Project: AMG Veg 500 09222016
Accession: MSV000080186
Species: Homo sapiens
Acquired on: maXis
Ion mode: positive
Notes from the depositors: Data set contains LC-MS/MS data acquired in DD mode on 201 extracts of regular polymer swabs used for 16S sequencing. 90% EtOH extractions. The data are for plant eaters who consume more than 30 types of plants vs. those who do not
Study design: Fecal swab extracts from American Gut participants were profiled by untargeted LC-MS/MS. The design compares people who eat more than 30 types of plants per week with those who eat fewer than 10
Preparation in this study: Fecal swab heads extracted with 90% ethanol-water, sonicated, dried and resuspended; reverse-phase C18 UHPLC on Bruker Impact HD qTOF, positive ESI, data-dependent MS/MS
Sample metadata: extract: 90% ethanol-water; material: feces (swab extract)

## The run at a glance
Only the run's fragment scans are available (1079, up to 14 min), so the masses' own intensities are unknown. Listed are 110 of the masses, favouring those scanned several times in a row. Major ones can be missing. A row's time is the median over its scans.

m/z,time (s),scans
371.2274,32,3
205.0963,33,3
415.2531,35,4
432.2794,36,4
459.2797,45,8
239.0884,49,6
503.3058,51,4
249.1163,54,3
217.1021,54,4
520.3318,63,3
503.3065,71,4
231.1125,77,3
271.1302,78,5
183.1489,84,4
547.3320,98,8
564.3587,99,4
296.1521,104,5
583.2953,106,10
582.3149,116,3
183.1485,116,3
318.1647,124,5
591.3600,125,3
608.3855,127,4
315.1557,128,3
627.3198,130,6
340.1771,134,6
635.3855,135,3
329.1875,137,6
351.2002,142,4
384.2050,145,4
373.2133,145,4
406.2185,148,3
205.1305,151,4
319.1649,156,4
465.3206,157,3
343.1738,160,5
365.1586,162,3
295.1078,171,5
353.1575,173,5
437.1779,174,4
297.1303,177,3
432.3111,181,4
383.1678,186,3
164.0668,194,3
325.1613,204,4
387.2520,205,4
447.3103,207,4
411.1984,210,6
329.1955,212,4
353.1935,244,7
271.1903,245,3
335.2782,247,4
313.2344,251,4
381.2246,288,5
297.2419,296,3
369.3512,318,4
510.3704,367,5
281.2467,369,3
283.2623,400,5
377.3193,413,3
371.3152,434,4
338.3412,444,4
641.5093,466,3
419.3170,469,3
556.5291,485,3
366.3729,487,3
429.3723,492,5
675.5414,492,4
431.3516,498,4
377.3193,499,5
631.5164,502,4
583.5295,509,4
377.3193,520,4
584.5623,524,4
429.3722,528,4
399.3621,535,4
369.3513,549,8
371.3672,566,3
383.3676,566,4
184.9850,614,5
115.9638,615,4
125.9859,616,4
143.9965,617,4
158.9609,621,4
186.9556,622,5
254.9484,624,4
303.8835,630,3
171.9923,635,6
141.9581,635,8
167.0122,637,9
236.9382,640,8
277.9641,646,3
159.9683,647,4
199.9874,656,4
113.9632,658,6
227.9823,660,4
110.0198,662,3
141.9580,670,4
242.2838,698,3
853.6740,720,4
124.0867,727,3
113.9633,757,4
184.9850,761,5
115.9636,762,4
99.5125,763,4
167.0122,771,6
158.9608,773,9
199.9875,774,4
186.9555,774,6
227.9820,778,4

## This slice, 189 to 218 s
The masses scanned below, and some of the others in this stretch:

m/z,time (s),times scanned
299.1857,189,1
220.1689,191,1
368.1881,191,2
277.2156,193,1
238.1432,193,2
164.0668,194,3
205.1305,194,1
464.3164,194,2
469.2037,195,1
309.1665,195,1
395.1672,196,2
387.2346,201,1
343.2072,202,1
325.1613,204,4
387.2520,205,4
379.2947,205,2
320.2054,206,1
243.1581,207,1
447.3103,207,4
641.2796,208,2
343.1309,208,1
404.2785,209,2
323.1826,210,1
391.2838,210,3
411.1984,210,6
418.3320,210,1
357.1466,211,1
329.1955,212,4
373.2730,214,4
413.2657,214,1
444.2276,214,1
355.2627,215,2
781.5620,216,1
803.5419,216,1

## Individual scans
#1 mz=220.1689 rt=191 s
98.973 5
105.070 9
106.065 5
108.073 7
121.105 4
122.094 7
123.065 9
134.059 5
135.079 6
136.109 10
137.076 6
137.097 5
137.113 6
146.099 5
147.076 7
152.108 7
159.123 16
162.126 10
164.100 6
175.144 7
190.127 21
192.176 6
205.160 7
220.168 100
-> Best ion formula, uncertain: C14H22NO+.

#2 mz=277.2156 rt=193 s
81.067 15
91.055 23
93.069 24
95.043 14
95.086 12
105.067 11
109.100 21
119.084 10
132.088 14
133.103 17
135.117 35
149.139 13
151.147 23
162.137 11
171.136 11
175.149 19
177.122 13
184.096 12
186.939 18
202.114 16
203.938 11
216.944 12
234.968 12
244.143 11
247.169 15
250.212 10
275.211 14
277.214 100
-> By mass alone: 151.147 C11H19+, 95.086 C7H11+, 93.069 C7H9+.

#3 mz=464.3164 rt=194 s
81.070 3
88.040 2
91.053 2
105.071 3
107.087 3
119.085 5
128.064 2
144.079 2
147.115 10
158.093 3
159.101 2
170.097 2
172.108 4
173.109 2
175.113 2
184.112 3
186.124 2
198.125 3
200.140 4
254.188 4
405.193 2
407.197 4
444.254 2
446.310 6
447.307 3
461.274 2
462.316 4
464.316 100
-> By mass alone: 159.101 C8H15O3+, 119.085 C9H11+, 88.040 C3H6NO2+, 81.070 C6H9+.

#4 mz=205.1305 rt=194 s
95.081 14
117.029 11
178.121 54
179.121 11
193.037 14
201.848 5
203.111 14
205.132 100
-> The ion is C10H18N2NaO+. This ion alone may not settle the call.

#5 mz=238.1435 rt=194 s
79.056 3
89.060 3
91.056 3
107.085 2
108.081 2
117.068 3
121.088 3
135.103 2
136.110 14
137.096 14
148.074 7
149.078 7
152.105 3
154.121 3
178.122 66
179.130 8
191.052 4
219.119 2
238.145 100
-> Ranked ion formulas (unconfirmed): C13H20NO3+, score 0.52. The first would be C13H19NO3 as [M+H]+. Under C13H20NO3+: peaks explained: 178.122 C11H16NO+, 137.096 C9H13O+. Losses from the precursor: C2H4O2 to 178.122.

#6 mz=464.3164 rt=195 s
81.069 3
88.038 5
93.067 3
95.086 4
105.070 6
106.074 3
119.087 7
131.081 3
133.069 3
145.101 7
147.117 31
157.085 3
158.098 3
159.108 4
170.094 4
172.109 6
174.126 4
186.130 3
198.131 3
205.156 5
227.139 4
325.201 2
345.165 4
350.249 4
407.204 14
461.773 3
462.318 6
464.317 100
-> By mass alone: 147.117 C11H15+, 145.101 C11H13+, 131.081 C5H11N2O2+, 105.070 C8H9+, 95.086 C7H11+.

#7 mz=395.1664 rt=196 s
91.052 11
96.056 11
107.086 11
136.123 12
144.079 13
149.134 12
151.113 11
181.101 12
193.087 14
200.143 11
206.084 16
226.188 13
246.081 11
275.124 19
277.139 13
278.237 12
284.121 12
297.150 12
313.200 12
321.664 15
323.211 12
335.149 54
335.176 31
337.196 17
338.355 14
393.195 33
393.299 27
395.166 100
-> Best ion formula, uncertain: C18H28NaO8+.

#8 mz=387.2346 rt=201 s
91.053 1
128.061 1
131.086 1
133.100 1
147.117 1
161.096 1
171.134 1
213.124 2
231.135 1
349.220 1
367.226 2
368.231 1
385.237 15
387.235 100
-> By mass alone: 147.117 C11H15+, 131.086 C10H11+.

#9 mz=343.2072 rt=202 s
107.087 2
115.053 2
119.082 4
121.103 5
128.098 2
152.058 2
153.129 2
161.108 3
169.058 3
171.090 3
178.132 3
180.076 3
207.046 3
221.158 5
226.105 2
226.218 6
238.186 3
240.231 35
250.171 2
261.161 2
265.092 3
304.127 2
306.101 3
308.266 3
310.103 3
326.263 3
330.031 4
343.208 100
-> By mass alone: 119.082 C4H11N2O2+, 115.053 C9H7+.

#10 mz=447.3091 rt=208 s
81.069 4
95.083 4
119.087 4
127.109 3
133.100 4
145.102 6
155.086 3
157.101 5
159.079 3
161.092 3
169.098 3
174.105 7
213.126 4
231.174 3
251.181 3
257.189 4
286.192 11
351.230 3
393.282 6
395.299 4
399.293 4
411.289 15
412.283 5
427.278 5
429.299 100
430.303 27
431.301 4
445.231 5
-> Ion C27H43O5+, likely [M+H]+ of C27H42O5; structure open. (p = 0.88). Class: Steroids and steroid derivatives.
Candidates for C27H42O5 [M+H]+, with the chance of each:
CC1CCC2(OC1)OC1CC3C4CCC5CC(O)CCC5(C)C4C(=O)C(O)C3(C)C1C2C (0.10)
CC(CCC(=O)O)C1CCC2(C)C3C(=O)CC4C(C)(C)C(O)CCC4(C)C3C(=O)CC12C (0.09)
none of these (0.81)
Peaks:
429.299 C27H41O4+
411.289 C27H39O3+
286.192 C19H26O2+•
157.101 C12H13+
133.100 C10H13+
81.069 C6H9+

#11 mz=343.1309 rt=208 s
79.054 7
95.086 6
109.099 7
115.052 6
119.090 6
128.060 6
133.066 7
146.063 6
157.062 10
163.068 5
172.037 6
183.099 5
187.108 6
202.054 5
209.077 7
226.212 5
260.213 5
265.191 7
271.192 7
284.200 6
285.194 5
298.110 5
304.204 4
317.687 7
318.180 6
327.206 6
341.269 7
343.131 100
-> Losses from the precursor: CH3NO to 298.110, C6H12O6 to 163.068. By mass alone: 79.054 C6H7+.

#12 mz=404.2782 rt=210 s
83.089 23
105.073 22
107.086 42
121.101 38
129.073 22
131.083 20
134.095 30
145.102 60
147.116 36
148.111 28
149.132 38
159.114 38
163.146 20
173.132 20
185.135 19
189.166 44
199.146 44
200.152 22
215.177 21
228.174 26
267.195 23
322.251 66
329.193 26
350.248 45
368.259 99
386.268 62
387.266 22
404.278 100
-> Ion C24H38NO4+, likely [M+H]+ of C24H37NO4; structure open. (p = 0.74).
Candidates for C24H37NO4 [M+H]+, with the chance of each:
CC(CCC(=O)O)C1CCC2C3CCC4CC(=O)CCC4(C)C3CC(=O)NC12C (0.22)
none of these (0.78)
Peaks:
404.278 precursor
386.268 C24H36NO3+
368.259 C24H34NO2+
350.248 C24H32NO+
322.251 C23H32N+
267.195 C16H27O3+
228.174 C16H22N+
173.132 C13H17+
149.132 C11H17+
148.111 C10H14N+
147.116 C11H15+
121.101 C9H13+
107.086 C8H11+

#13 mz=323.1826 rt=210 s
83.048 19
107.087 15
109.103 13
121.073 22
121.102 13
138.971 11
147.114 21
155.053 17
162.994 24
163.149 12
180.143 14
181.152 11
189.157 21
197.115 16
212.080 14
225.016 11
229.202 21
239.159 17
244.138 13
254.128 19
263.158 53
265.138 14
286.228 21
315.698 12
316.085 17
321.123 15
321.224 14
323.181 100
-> Best ion formula, uncertain: C16H28NaO5+. A better scan would help confirm this. Much of the strong signal is not assigned to this ion.

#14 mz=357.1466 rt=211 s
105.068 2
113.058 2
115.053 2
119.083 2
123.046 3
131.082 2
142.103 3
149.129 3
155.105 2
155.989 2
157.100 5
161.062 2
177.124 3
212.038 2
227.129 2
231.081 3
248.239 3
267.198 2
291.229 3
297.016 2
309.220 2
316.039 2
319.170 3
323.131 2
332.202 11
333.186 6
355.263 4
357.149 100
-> By mass alone: 157.100 C12H13+, 115.053 C9H7+.

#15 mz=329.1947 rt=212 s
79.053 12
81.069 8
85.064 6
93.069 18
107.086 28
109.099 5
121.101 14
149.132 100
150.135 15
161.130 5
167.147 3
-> Ion C17H29O6+, likely [M+H]+ of C17H28O6; structure open. (p = 0.87). Class: Carboxylic acids and derivatives.
Peaks:
149.132 C11H17+
121.101 C9H13+
107.086 C8H11+
93.069 C7H9+
85.064 C5H9O+
81.069 C6H9+
79.053 C6H7+

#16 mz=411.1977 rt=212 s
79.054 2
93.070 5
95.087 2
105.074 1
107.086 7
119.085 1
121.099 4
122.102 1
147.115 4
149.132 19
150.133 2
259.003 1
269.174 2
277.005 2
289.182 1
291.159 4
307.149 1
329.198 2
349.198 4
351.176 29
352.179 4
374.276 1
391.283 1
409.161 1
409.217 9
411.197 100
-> Ion C19H32NaO8+, likely [M+Na]+ of C19H32O8; structure open. (p = 0.96).
Peaks:
411.197 precursor
351.176 C17H28NaO6+
349.198 C18H30NaO5+
291.159 C17H23O4+
269.174 C15H25O4+
149.132 C11H17+
107.086 C8H11+
93.070 C7H9+
79.054 C6H7+

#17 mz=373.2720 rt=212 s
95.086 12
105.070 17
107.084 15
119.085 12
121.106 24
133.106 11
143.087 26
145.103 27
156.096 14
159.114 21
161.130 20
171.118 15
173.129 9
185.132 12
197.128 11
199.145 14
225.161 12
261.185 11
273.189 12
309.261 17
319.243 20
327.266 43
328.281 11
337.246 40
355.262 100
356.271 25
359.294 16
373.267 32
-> Best ion formula, uncertain: C24H37O3+.

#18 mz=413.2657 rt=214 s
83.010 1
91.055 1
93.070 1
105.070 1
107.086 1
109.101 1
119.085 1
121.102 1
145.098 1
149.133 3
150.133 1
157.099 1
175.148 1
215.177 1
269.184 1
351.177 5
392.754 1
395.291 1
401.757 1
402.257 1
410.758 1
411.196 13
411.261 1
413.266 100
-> Best ion formula, uncertain: C24H38NaO4+. A better scan would help confirm this.

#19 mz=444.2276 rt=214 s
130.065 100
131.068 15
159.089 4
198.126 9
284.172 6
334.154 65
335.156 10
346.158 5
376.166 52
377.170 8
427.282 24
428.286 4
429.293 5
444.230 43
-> [M+H]+ of C27H29N3O3; probably Puberulin, C=CC(C)(C)C12CC3C(=O)NC(Cc4ccccc4)C(=O)N3C1N(C(C)=O)c1ccccc12 or a near isomer. (p = 0.74). Class: Indoles and derivatives.
Peaks:
444.230 precursor
376.166 C22H22N3O3+
346.158 C26H20N+
334.154 C20H20N3O2+
198.126 C14H16N+
130.065 C9H8N+

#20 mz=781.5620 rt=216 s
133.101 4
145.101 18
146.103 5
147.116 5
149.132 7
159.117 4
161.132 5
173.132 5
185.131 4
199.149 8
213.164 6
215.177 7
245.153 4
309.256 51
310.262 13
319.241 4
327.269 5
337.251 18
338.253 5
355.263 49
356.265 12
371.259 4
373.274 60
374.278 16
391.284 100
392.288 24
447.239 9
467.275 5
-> The ion is C48H77O8+. (p = 1.00). Class: Steroids and steroid derivatives.
Peaks:
391.284 C24H39O4+
373.274 C24H37O3+
355.263 C24H35O2+
337.251 C24H33O+
309.256 C23H33+
245.153 C16H21O2+
213.164 C16H21+
185.131 C14H17+
173.132 C13H17+
161.132 C12H17+
159.117 C12H15+
149.132 C11H17+
147.116 C11H15+
145.101 C11H13+
133.101 C10H13+

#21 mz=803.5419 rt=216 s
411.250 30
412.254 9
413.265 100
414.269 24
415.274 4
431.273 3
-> The ion is C48H76NaO8+. (p = 1.00). Class: Steroids and steroid derivatives.
Peaks:
413.265 C24H38NaO4+

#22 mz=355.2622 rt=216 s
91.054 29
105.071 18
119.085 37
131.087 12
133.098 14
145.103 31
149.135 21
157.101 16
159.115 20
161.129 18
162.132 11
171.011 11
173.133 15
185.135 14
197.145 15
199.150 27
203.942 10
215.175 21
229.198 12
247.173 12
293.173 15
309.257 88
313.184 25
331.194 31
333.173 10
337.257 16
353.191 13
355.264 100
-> The ion is C24H35O2+. Much of the strong signal is not assigned to this ion.

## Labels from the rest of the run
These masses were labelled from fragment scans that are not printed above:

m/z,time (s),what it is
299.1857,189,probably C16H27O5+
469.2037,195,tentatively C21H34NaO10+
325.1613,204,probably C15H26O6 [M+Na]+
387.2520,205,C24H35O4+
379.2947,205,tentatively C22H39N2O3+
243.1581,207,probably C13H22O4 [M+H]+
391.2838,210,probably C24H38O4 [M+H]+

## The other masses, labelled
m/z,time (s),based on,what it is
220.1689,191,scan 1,tentatively C14H22NO+
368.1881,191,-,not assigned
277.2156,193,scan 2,not assigned
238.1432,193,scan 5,not assigned
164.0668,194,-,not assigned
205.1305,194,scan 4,probably C10H18N2NaO+
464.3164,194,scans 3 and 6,not assigned
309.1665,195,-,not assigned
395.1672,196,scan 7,tentatively C18H28NaO8+
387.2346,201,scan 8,not assigned
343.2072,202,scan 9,not assigned
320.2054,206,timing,probably [M+NH4]+ of the molecule that gives 325.1613 (C15H26O6)
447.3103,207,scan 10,probably C27H42O5 [M+H]+
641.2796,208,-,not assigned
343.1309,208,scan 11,not assigned
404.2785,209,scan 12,probably C24H37NO4 [M+H]+
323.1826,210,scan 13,tentatively C16H28NaO5+ (the spectrum may be mixed)
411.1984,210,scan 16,probably C19H32O8 [M+Na]+
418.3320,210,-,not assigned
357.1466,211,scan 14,not assigned
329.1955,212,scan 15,probably C17H28O6 [M+H]+
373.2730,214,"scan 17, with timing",probably [M+H-H2O]+ of the molecule that gives 391.2838 (C24H38O4)
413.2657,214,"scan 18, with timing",probably [M+Na]+ of the molecule that gives 391.2838 (C24H38O4)
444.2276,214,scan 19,"likely Puberulin or an isomer, C27H29N3O3 [M+H]+"
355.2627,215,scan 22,probably C24H35O2+ (the spectrum may be mixed)
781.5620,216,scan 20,C48H77O8+
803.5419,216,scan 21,C48H76NaO8+

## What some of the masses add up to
- At 204 s, 2 masses probably come from one molecule, C15H26O6: 325.1613 [M+Na]+ and 320.2054 [M+NH4]+.
- At 210 s, 3 masses probably come from one molecule, C24H38O4: 391.2838 [M+H]+, 413.2657 [M+Na]+ and 373.2730 [M+H-H2O]+.